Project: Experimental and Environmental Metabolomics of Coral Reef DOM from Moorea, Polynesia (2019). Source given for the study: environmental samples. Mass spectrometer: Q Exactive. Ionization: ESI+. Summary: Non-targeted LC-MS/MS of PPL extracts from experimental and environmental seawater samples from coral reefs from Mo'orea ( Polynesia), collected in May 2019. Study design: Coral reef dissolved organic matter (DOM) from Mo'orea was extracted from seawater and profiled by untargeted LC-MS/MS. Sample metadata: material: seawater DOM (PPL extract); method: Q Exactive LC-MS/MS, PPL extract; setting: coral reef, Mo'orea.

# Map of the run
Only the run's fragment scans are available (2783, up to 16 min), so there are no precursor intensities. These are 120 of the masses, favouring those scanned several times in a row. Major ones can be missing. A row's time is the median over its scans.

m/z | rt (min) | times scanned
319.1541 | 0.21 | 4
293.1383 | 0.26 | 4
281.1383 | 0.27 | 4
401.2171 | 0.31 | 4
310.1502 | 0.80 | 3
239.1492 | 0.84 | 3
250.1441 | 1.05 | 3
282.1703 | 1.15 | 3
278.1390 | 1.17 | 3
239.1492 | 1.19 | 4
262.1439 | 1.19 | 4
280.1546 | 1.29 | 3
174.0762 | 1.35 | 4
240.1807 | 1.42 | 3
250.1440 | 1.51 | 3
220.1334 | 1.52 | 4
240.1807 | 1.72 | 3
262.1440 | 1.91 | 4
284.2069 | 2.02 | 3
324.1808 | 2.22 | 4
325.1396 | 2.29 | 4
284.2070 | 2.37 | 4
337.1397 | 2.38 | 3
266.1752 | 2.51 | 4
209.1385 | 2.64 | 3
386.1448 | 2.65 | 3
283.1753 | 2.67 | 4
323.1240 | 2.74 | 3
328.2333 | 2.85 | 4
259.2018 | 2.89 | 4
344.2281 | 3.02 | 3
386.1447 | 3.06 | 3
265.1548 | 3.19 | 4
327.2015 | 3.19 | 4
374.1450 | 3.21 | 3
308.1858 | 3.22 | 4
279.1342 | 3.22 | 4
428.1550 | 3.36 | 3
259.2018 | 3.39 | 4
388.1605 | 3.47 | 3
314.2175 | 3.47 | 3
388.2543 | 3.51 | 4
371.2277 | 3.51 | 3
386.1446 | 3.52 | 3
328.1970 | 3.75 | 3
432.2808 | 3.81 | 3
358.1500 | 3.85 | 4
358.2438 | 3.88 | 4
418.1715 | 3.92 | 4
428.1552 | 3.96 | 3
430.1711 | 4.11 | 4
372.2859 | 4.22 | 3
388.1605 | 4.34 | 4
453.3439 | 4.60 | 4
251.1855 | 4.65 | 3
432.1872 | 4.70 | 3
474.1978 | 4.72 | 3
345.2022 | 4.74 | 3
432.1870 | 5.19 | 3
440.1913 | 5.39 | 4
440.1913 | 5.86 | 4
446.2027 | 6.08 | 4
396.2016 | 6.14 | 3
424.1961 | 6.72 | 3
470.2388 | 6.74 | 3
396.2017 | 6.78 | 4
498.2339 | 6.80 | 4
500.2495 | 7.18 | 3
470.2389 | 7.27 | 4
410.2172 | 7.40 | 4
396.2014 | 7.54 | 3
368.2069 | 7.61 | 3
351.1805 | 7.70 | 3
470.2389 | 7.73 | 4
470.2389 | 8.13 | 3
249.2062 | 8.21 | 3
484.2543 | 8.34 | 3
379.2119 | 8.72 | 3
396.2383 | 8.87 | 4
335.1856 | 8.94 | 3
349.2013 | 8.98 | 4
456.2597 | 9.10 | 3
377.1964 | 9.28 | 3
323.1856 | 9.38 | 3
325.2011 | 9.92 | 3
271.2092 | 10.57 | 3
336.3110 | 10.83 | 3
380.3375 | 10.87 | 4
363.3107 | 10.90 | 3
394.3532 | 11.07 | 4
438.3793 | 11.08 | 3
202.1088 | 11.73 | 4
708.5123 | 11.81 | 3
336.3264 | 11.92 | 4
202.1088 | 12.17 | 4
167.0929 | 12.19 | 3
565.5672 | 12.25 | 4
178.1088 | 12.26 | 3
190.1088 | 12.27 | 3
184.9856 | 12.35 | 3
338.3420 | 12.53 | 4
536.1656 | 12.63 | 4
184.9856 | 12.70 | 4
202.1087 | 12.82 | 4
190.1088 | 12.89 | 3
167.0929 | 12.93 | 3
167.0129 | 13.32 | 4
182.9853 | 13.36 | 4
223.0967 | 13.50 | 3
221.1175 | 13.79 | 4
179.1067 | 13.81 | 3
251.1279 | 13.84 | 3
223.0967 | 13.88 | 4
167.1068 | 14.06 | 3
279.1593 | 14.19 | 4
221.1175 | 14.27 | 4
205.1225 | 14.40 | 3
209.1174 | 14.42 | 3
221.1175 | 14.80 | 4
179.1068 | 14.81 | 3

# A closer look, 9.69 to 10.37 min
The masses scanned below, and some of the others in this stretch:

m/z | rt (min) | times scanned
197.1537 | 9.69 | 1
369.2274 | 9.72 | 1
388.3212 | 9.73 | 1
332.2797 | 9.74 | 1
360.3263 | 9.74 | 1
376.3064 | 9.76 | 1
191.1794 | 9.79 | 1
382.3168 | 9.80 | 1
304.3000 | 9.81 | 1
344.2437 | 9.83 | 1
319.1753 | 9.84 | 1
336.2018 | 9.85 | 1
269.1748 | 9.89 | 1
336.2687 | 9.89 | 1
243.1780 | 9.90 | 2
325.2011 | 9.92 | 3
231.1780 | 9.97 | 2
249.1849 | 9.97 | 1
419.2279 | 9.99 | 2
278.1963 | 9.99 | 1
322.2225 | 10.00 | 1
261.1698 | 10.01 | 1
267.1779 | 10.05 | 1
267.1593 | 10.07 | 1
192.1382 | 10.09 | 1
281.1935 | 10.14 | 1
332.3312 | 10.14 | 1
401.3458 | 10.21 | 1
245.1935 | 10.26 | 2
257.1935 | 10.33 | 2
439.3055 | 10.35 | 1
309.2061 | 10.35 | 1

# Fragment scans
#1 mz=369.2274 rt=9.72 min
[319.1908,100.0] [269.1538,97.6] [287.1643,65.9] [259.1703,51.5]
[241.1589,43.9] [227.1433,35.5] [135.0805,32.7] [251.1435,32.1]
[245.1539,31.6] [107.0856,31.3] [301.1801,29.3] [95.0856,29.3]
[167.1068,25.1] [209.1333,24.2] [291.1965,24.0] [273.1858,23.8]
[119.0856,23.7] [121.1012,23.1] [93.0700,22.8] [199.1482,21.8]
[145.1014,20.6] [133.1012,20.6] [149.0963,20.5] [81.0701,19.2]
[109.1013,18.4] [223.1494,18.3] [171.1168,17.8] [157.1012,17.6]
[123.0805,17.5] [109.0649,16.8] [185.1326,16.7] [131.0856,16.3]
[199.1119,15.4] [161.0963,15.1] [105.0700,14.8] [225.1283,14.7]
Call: Likely formula C20H32O6 ([M+H]+, ion C20H33O6+). Estimated probability 0.95.
Fragment ions:
- m/z 81.0701 C6H9+
- m/z 93.0700 C7H9+
- m/z 95.0856 C7H11+
- m/z 105.0700 C8H9+
- m/z 107.0856 C8H11+
- m/z 109.0649 C7H9O+
- m/z 109.1013 C8H13+
- m/z 119.0856 C9H11+
- m/z 121.1012 C9H13+
- m/z 123.0805 C8H11O+
- m/z 131.0856 C10H11+
- m/z 133.1012 C10H13+
- m/z 135.0805 C9H11O+
- m/z 145.1014 C11H13+
- m/z 149.0963 C10H13O+
- m/z 157.1012 C12H13+
- m/z 161.0963 C11H13O+
- m/z 167.1068 C10H15O2+
- m/z 171.1168 C13H15+
- m/z 185.1326 C14H17+
- m/z 199.1119 C14H15O+
- m/z 199.1482 C15H19+
- m/z 223.1494 C17H19+
- m/z 241.1589 C17H21O+
- m/z 251.1435 C18H19O+
- m/z 259.1703 C17H23O2+
- m/z 269.1538 C18H21O2+
- m/z 273.1858 C18H25O2+
- m/z 287.1643 C18H23O3+
- m/z 291.1965 C18H27O3+
- m/z 301.1801 C19H25O3+
- m/z 319.1908 C19H27O4+

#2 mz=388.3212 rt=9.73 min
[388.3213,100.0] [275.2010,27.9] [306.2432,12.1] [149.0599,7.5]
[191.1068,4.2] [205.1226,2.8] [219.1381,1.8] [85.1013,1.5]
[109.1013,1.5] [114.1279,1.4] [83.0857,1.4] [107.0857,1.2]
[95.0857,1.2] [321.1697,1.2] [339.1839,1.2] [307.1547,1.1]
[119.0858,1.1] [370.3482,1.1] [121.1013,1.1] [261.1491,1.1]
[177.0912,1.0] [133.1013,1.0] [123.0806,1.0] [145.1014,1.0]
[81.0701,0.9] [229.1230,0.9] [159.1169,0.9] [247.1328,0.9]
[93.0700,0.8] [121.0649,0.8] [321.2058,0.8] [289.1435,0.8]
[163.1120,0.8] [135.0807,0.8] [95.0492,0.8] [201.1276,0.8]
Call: Ion formula C25H42NO2+; adduct and structure open. Estimated probability 0.99.
Fragment ions:
- m/z 83.0857 C6H11+
- m/z 85.1013 C6H13+
- m/z 95.0857 C7H11+
- m/z 107.0857 C8H11+
- m/z 109.1013 C8H13+
- m/z 114.1279 C7H16N+
- m/z 149.0599 C9H9O2+
- m/z 191.1068 C12H15O2+
- m/z 205.1226 C13H17O2+
- m/z 219.1381 C14H19O2+
- m/z 275.2010 C18H27O2+
- m/z 306.2432 C19H32NO2+
- m/z 388.3213 precursor

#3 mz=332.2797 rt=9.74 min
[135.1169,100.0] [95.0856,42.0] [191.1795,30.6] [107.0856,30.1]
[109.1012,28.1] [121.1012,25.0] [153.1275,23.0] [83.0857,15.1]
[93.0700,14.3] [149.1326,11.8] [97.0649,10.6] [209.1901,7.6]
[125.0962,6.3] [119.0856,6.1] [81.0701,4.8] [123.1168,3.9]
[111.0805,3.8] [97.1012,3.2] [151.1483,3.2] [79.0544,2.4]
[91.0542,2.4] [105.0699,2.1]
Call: Likely formula C18H34O4 ([M+NH4]+, ion C18H38NO4+). Estimated probability 0.89.
Ranked candidates for C18H34O4 [M+NH4]+:
- 29% CC(C)CC(C)(C#CC(C)(CC(C)C)OCCO)OCCO
- 71% something else
Fragment ions:
- m/z 81.0701 C6H9+
- m/z 83.0857 C6H11+
- m/z 93.0700 C7H9+
- m/z 95.0856 C7H11+
- m/z 97.0649 C6H9O+
- m/z 107.0856 C8H11+
- m/z 109.1012 C8H13+
- m/z 119.0856 C9H11+
- m/z 121.1012 C9H13+
- m/z 125.0962 C8H13O+
- m/z 135.1169 C10H15+
- m/z 149.1326 C11H17+
- m/z 153.1275 C10H17O+

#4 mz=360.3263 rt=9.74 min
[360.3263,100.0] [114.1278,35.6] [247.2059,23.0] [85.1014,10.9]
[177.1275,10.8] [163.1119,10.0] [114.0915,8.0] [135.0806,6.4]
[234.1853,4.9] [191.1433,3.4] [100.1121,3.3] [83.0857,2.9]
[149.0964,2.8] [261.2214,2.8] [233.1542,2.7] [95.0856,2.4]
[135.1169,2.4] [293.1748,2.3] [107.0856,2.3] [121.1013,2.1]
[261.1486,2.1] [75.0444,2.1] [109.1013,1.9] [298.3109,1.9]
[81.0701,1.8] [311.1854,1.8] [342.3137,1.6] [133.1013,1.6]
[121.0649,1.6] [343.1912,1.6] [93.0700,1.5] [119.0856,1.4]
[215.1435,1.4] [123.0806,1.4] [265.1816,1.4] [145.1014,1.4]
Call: Likely formula C24H41NO ([M+H]+, ion C24H42NO+). Estimated probability 0.71.
Fragment ions:
- m/z 81.0701 C6H9+
- m/z 83.0857 C6H11+
- m/z 85.1014 C6H13+
- m/z 93.0700 C7H9+
- m/z 95.0856 C7H11+
- m/z 100.1121 C6H14N+
- m/z 107.0856 C8H11+
- m/z 109.1013 C8H13+
- m/z 114.0915 C6H12NO+
- m/z 114.1278 C7H16N+
- m/z 121.0649 C8H9O+
- m/z 121.1013 C9H13+
- m/z 133.1013 C10H13+
- m/z 135.0806 C9H11O+
- m/z 135.1169 C10H15+
- m/z 149.0964 C10H13O+
- m/z 163.1119 C11H15O+
- m/z 177.1275 C12H17O+
- m/z 191.1433 C13H19O+
- m/z 234.1853 C15H24NO+
- m/z 247.2059 C17H27O+
- m/z 261.2214 C18H29O+
- m/z 360.3263 precursor

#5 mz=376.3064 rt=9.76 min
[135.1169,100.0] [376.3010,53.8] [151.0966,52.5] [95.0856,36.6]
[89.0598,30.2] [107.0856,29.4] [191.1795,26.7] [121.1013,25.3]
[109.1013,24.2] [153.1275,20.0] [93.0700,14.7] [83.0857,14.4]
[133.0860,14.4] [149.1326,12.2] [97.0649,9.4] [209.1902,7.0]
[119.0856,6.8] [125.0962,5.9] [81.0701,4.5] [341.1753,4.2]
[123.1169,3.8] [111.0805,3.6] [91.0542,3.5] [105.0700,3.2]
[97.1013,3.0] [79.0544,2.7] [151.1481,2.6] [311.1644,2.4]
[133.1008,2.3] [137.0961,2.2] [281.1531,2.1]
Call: Formula candidates: C20H42NO5+ 0.77. Assuming C20H42NO5+: assigned product ions: 191.1795 C14H23+, 153.1275 C10H17O+, 151.0966 C6H15O4+, 149.1326 C11H17+, 135.1169 C10H15+, 125.0962 C8H13O+, 121.1013 C9H13+, 119.0856 C9H11+, 109.1013 C8H13+, 107.0856 C8H11+, 97.0649 C6H9O+, 95.0856 C7H11+, 93.0700 C7H9+, 83.0857 C6H11+, 81.0701 C6H9+. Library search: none.

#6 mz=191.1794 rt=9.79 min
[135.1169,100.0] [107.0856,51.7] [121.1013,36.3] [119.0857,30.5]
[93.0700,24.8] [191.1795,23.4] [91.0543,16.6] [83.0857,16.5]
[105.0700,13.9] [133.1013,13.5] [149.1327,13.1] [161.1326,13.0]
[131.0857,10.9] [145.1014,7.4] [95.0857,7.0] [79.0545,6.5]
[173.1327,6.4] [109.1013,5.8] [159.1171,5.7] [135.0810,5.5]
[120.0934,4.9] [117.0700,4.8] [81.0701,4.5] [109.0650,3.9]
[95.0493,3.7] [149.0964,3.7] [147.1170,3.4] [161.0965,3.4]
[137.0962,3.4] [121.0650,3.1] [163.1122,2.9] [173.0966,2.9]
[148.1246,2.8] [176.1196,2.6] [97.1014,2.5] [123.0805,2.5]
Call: Ion formula C14H23+; adduct and structure open. Possibly formed in the source. Estimated probability 1.00.
Fragment ions:
- m/z 79.0545 C6H7+
- m/z 81.0701 C6H9+
- m/z 83.0857 C6H11+
- m/z 91.0543 C7H7+
- m/z 93.0700 C7H9+
- m/z 95.0857 C7H11+
- m/z 105.0700 C8H9+
- m/z 107.0856 C8H11+
- m/z 109.1013 C8H13+
- m/z 119.0857 C9H11+
- m/z 121.1013 C9H13+
- m/z 133.1013 C10H13+
- m/z 135.1169 C10H15+
- m/z 149.1327 C11H17+
- m/z 161.1326 C12H17+
- m/z 191.1795 precursor

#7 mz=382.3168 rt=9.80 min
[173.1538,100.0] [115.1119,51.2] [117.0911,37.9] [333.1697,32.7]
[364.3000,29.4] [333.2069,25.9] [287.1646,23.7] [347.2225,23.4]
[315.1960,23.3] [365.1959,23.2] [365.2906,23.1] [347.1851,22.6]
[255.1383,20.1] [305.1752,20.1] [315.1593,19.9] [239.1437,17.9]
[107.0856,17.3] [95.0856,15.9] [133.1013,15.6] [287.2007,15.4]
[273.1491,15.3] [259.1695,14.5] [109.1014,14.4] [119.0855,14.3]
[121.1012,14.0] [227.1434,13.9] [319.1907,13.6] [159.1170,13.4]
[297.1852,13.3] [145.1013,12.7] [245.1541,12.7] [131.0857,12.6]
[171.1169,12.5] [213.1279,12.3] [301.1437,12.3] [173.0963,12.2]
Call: Ion formula C19H44NO6+; adduct and structure open. This scan alone may not settle the call.

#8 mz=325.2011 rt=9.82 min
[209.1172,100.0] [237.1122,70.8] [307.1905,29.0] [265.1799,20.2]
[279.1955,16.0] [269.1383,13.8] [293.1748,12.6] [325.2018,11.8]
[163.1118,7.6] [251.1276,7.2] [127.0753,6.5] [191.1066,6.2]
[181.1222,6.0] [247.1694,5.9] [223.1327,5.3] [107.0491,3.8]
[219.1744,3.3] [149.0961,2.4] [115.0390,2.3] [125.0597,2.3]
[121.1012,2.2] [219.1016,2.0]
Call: Ion formula C18H29O5+; adduct and structure open. Estimated probability 0.97.
Fragment ions:
- m/z 127.0753 C7H11O2+
- m/z 163.1118 C11H15O+
- m/z 181.1222 C11H17O2+
- m/z 191.1066 C12H15O2+
- m/z 209.1172 C12H17O3+
- m/z 223.1327 C13H19O3+
- m/z 237.1122 C13H17O4+
- m/z 247.1694 C16H23O2+
- m/z 251.1276 C14H19O4+
- m/z 265.1799 C16H25O3+
- m/z 269.1383 C14H21O5+
- m/z 279.1955 C17H27O3+
- m/z 293.1748 C17H25O4+
- m/z 307.1905 C18H27O4+
- m/z 325.2018 precursor

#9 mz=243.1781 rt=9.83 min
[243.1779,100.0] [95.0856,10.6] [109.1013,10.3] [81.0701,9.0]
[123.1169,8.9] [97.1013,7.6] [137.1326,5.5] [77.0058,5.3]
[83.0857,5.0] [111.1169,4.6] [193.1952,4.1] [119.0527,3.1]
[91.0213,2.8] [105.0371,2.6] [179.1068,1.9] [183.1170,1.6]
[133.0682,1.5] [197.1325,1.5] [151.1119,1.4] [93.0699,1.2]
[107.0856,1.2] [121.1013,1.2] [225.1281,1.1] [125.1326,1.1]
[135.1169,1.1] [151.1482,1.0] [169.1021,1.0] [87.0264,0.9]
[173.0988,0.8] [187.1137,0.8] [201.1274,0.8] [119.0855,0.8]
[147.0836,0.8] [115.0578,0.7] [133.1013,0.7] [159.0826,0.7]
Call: Ion formula C14H27OS+; adduct and structure open. Estimated probability 0.90.
Fragment ions:
- m/z 77.0058 C2H5OS+
- m/z 81.0701 C6H9+
- m/z 83.0857 C6H11+
- m/z 87.0264 C4H7S+
- m/z 91.0213 C3H7OS+
- m/z 93.0699 C7H9+
- m/z 95.0856 C7H11+
- m/z 97.1013 C7H13+
- m/z 105.0371 C4H9OS+
- m/z 107.0856 C8H11+
- m/z 109.1013 C8H13+
- m/z 111.1169 C8H15+
- m/z 115.0578 C6H11S+
- m/z 119.0527 C5H11OS+
- m/z 119.0855 C9H11+
- m/z 121.1013 C9H13+
- m/z 123.1169 C9H15+
- m/z 125.1326 C9H17+
- m/z 133.0682 C6H13OS+
- m/z 133.1013 C10H13+
- m/z 135.1169 C10H15+
- m/z 137.1326 C10H17+
- m/z 147.0836 C7H15OS+
- m/z 151.1119 C10H15O+
- m/z 151.1482 C11H19+
- m/z 173.0988 C9H17OS+
- m/z 193.1952 C14H25+
- m/z 243.1779 precursor

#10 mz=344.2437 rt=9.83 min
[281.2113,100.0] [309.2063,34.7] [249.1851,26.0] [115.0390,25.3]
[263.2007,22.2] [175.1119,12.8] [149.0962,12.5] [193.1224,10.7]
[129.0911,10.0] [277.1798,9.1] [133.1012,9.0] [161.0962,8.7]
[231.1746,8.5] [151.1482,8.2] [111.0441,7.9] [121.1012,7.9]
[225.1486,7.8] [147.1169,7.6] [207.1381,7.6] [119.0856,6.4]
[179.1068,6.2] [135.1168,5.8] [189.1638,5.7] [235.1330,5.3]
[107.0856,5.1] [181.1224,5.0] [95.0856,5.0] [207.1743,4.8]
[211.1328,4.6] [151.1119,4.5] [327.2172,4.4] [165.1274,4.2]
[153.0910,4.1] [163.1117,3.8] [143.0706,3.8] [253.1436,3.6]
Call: Ion formula C18H34NO5+; adduct and structure open. Estimated probability 1.00.
Fragment ions:
- m/z 95.0856 C7H11+
- m/z 107.0856 C8H11+
- m/z 111.0441 C6H7O2+
- m/z 115.0390 C5H7O3+
- m/z 119.0856 C9H11+
- m/z 121.1012 C9H13+
- m/z 129.0911 C7H13O2+
- m/z 133.1012 C10H13+
- m/z 135.1168 C10H15+
- m/z 147.1169 C11H15+
- m/z 149.0962 C10H13O+
- m/z 151.1119 C10H15O+
- m/z 151.1482 C11H19+
- m/z 153.0910 C9H13O2+
- m/z 161.0962 C11H13O+
- m/z 165.1274 C11H17O+
- m/z 175.1119 C12H15O+
- m/z 179.1068 C11H15O2+
- m/z 181.1224 C11H17O2+
- m/z 189.1638 C14H21+
- m/z 207.1743 C14H23O+
- m/z 211.1328 C12H19O3+
- m/z 225.1486 C13H21O3+
- m/z 231.1746 C16H23O+
- m/z 249.1851 C16H25O2+
- m/z 263.2007 C17H27O2+
- m/z 277.1798 C17H25O3+
- m/z 281.2113 C17H29O3+
- m/z 309.2063 C18H29O4+
- m/z 327.2172 C18H31O5+

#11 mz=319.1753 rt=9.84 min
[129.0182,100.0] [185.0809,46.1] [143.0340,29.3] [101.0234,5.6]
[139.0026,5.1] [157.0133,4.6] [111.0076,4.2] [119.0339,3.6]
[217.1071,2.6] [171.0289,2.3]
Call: Likely formula C15H26O7 ([M+H]+, ion C15H27O7+). Estimated probability 1.00. Class: Carboxylic acids and derivatives.
Ranked candidates for C15H26O7 [M+H]+:
- 12% CCCCOC(=O)CC(O)(CC(=O)OCCCC)C(=O)OC (in silico)
- 7% CCCCOC(=O)CC(O)(CC(=O)OC)C(=O)OCCCC (in silico)
- 3% CCCCOC(CC(=O)OC)(CC(=O)OCCC)C(=O)OC
- 78% something else
Fragment ions:
- m/z 101.0234 C4H5O3+
- m/z 111.0076 C5H3O3+
- m/z 129.0182 C5H5O4+
- m/z 143.0340 C6H7O4+
- m/z 157.0133 C6H5O5+
- m/z 185.0809 C9H13O4+

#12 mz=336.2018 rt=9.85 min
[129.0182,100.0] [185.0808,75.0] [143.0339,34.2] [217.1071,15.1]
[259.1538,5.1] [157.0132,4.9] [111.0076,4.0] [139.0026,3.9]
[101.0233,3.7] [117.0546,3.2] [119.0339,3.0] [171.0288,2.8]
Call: Appears at about the same time as scan 11, and together they fit one molecule, C15H26O7, as [M+H]+ there and [M+NH4]+ here. That would make the ion C15H30NO7+.
Ranked candidates for C15H26O7 [M+NH4]+:
- 8% CCCCOC(=O)CC(O)(CC(=O)OCCCC)C(=O)OC (in silico)
- 4% CCCCOC(=O)CC(O)(CC(=O)OC)C(=O)OCCCC (in silico)
- 88% something else
Fragment ions:
- m/z 111.0076 C5H3O3+
- m/z 129.0182 C5H5O4+
- m/z 143.0339 C6H7O4+
- m/z 157.0132 C6H5O5+
- m/z 217.1071 C10H17O5+
- m/z 259.1538 C13H23O5+

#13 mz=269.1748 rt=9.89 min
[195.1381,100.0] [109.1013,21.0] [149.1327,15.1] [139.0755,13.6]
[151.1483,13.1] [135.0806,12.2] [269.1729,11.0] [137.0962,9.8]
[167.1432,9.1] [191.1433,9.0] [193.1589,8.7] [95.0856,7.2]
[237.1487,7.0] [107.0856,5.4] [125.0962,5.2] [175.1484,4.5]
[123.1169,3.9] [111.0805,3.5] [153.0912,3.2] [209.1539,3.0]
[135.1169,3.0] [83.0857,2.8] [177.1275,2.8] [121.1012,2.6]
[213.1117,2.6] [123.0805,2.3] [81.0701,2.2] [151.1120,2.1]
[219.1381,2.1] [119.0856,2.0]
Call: Likely formula C15H24O4 ([M+H]+, ion C15H25O4+). Estimated probability 0.91.
Fragment ions:
- m/z 95.0856 C7H11+
- m/z 107.0856 C8H11+
- m/z 109.1013 C8H13+
- m/z 125.0962 C8H13O+
- m/z 135.0806 C9H11O+
- m/z 137.0962 C9H13O+
- m/z 139.0755 C8H11O2+
- m/z 149.1327 C11H17+
- m/z 151.1483 C11H19+
- m/z 167.1432 C11H19O+
- m/z 175.1484 C13H19+
- m/z 191.1433 C13H19O+
- m/z 193.1589 C13H21O+
- m/z 195.1381 C12H19O2+
- m/z 237.1487 C14H21O3+
- m/z 269.1729 precursor

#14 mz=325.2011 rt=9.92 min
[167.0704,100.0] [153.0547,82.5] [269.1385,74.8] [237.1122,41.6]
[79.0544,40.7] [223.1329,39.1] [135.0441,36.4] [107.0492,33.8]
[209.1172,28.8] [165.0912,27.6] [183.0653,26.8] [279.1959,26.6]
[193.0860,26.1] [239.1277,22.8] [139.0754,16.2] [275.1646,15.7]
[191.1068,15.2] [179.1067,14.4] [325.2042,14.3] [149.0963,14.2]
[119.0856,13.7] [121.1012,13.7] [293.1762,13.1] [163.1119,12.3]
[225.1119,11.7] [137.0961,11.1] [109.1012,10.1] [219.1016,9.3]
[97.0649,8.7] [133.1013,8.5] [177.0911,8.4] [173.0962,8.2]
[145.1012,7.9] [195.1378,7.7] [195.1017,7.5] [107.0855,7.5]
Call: Ion formula C18H29O5+; adduct and structure open. Estimated probability 0.99.
Fragment ions:
- m/z 79.0544 C6H7+
- m/z 97.0649 C6H9O+
- m/z 107.0492 C7H7O+
- m/z 107.0855 C8H11+
- m/z 109.1012 C8H13+
- m/z 119.0856 C9H11+
- m/z 121.1012 C9H13+
- m/z 133.1013 C10H13+
- m/z 135.0441 C8H7O2+
- m/z 137.0961 C9H13O+
- m/z 139.0754 C8H11O2+
- m/z 145.1012 C11H13+
- m/z 149.0963 C10H13O+
- m/z 153.0547 C8H9O3+
- m/z 163.1119 C11H15O+
- m/z 165.0912 C10H13O2+
- m/z 167.0704 C9H11O3+
- m/z 173.0962 C12H13O+
- m/z 177.0911 C11H13O2+
- m/z 179.1067 C11H15O2+
- m/z 183.0653 C9H11O4+
- m/z 191.1068 C12H15O2+
- m/z 193.0860 C11H13O3+
- m/z 195.1017 C11H15O3+
- m/z 195.1378 C12H19O2+
- m/z 209.1172 C12H17O3+
- m/z 223.1329 C13H19O3+
- m/z 225.1119 C12H17O4+
- m/z 237.1122 C13H17O4+
- m/z 239.1277 C13H19O4+
- m/z 269.1385 C14H21O5+
- m/z 275.1646 C17H23O3+
- m/z 279.1959 C17H27O3+
- m/z 325.2042 precursor

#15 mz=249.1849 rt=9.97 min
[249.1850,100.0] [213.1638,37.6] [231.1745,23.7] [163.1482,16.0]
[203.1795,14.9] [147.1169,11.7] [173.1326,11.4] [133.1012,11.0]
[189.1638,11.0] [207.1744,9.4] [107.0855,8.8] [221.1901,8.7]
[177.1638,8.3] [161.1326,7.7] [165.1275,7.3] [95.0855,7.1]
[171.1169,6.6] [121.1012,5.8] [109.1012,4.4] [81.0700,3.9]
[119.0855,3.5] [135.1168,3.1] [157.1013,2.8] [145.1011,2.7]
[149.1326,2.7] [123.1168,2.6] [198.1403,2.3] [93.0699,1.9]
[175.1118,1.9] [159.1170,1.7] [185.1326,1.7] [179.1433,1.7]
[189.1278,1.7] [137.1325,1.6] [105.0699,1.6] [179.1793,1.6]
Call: Likely formula C16H24O2 ([M+H]+, ion C16H25O2+). Estimated probability 0.77.
Fragment ions:
- m/z 81.0700 C6H9+
- m/z 93.0699 C7H9+
- m/z 95.0855 C7H11+
- m/z 105.0699 C8H9+
- m/z 107.0855 C8H11+
- m/z 109.1012 C8H13+
- m/z 119.0855 C9H11+
- m/z 121.1012 C9H13+
- m/z 123.1168 C9H15+
- m/z 133.1012 C10H13+
- m/z 135.1168 C10H15+
- m/z 137.1325 C10H17+
- m/z 145.1011 C11H13+
- m/z 147.1169 C11H15+
- m/z 149.1326 C11H17+
- m/z 159.1170 C12H15+
- m/z 161.1326 C12H17+
- m/z 163.1482 C12H19+
- m/z 165.1275 C11H17O+
- m/z 171.1169 C13H15+
- m/z 173.1326 C13H17+
- m/z 175.1118 C12H15O+
- m/z 177.1638 C13H21+
- m/z 179.1433 C12H19O+
- m/z 179.1793 C13H23+
- m/z 185.1326 C14H17+
- m/z 189.1278 C13H17O+
- m/z 189.1638 C14H21+
- m/z 203.1795 C15H23+
- m/z 207.1744 C14H23O+
- m/z 213.1638 C16H21+
- m/z 221.1901 C15H25O+
- m/z 231.1745 C16H23O+
- m/z 249.1850 precursor

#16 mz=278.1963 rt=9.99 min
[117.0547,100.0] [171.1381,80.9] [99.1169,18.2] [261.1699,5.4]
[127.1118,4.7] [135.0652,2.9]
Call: Likely formula C13H24O5 ([M+NH4]+, ion C13H28NO5+). Estimated probability 0.98.
Fragment ions:
- m/z 99.1169 C7H15+
- m/z 117.0547 C5H9O3+
- m/z 127.1118 C8H15O+
- m/z 171.1381 C10H19O2+
- m/z 261.1699 C13H25O5+

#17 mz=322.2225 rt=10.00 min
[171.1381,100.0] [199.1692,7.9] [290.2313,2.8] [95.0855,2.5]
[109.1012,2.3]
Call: Ion formula C15H32NO6+; adduct and structure open. Estimated probability 1.00.
Fragment ions:
- m/z 171.1381 C10H19O2+
- m/z 199.1692 C12H23O2+

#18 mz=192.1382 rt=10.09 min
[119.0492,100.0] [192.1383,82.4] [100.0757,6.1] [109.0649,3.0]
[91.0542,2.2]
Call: Ion formula C12H18NO+; adduct and structure open. Estimated probability 1.00.
Fragment ions:
- m/z 100.0757 C5H10NO+
- m/z 119.0492 C8H7O+
- m/z 192.1383 precursor

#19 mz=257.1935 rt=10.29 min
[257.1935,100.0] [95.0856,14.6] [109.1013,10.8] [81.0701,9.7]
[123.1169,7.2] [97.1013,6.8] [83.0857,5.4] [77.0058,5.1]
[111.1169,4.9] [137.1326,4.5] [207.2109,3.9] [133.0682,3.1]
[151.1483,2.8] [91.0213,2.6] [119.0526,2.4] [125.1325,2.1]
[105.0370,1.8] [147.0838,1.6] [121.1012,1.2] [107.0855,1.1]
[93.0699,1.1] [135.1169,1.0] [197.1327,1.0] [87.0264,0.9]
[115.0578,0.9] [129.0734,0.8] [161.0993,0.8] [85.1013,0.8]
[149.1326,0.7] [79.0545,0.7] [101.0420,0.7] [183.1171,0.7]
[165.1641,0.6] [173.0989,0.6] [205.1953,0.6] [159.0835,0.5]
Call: Ion formula C15H29OS+; adduct and structure open. Estimated probability 0.95.
Fragment ions:
- m/z 77.0058 C2H5OS+
- m/z 79.0545 C6H7+
- m/z 81.0701 C6H9+
- m/z 83.0857 C6H11+
- m/z 85.1013 C6H13+
- m/z 87.0264 C4H7S+
- m/z 91.0213 C3H7OS+
- m/z 93.0699 C7H9+
- m/z 95.0856 C7H11+
- m/z 97.1013 C7H13+
- m/z 101.0420 C5H9S+
- m/z 105.0370 C4H9OS+
- m/z 107.0855 C8H11+
- m/z 109.1013 C8H13+
- m/z 111.1169 C8H15+
- m/z 115.0578 C6H11S+
- m/z 119.0526 C5H11OS+
- m/z 121.1012 C9H13+
- m/z 123.1169 C9H15+
- m/z 125.1325 C9H17+
- m/z 129.0734 C7H13S+
- m/z 133.0682 C6H13OS+
- m/z 135.1169 C10H15+
- m/z 137.1326 C10H17+
- m/z 147.0838 C7H15OS+
- m/z 149.1326 C11H17+
- m/z 151.1483 C11H19+
- m/z 161.0993 C8H17OS+
- m/z 165.1641 C12H21+
- m/z 173.0989 C9H17OS+
- m/z 207.2109 C15H27+
- m/z 257.1935 precursor

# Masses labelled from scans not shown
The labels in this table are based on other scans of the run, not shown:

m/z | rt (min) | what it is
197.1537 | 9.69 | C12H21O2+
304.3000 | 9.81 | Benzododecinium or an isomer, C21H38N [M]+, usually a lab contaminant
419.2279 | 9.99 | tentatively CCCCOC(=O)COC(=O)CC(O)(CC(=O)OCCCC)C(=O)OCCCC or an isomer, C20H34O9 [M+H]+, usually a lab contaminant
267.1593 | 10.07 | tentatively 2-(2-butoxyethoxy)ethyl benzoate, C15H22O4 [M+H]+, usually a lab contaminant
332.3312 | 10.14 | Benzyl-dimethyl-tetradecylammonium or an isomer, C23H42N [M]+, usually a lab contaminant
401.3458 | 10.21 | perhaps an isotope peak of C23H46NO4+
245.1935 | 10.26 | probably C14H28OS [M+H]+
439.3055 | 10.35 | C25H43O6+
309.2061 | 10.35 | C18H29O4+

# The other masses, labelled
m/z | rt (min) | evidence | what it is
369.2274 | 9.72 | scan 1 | probably C20H32O6 [M+H]+
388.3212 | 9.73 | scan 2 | C25H42NO2+
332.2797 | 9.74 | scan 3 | probably C18H34O4 [M+NH4]+
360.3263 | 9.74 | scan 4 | probably C24H41NO [M+H]+
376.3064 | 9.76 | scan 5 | unlabelled
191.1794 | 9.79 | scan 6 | C14H23+
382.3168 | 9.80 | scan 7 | probably C19H44NO6+
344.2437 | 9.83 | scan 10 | C18H34NO5+
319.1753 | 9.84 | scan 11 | probably C15H26O7 [M+H]+
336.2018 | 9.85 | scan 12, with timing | probably [M+NH4]+ of the molecule that gives 319.1753 (C15H26O7)
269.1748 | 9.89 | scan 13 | probably C15H24O4 [M+H]+
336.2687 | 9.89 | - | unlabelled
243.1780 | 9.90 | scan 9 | C14H27OS+
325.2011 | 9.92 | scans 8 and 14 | C18H29O5+
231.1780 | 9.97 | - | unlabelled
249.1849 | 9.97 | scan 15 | probably C16H24O2 [M+H]+
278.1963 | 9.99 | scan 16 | probably C13H24O5 [M+NH4]+
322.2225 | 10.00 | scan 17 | C15H32NO6+
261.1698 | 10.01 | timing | probably [M+H]+ of the molecule that gives 278.1963 (C13H24O5)
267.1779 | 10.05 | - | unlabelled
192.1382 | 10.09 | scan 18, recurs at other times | C12H18NO+ (perhaps background, or a peak's tail)
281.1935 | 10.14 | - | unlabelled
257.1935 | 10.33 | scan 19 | C15H29OS+

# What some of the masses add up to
- At 9.84 min, 2 masses probably come from one molecule, C15H26O7: 319.1753 [M+H]+ and 336.2018 [M+NH4]+.
- At 9.99 min, 2 masses probably come from one molecule, C13H24O5: 278.1963 [M+NH4]+ and 261.1698 [M+H]+.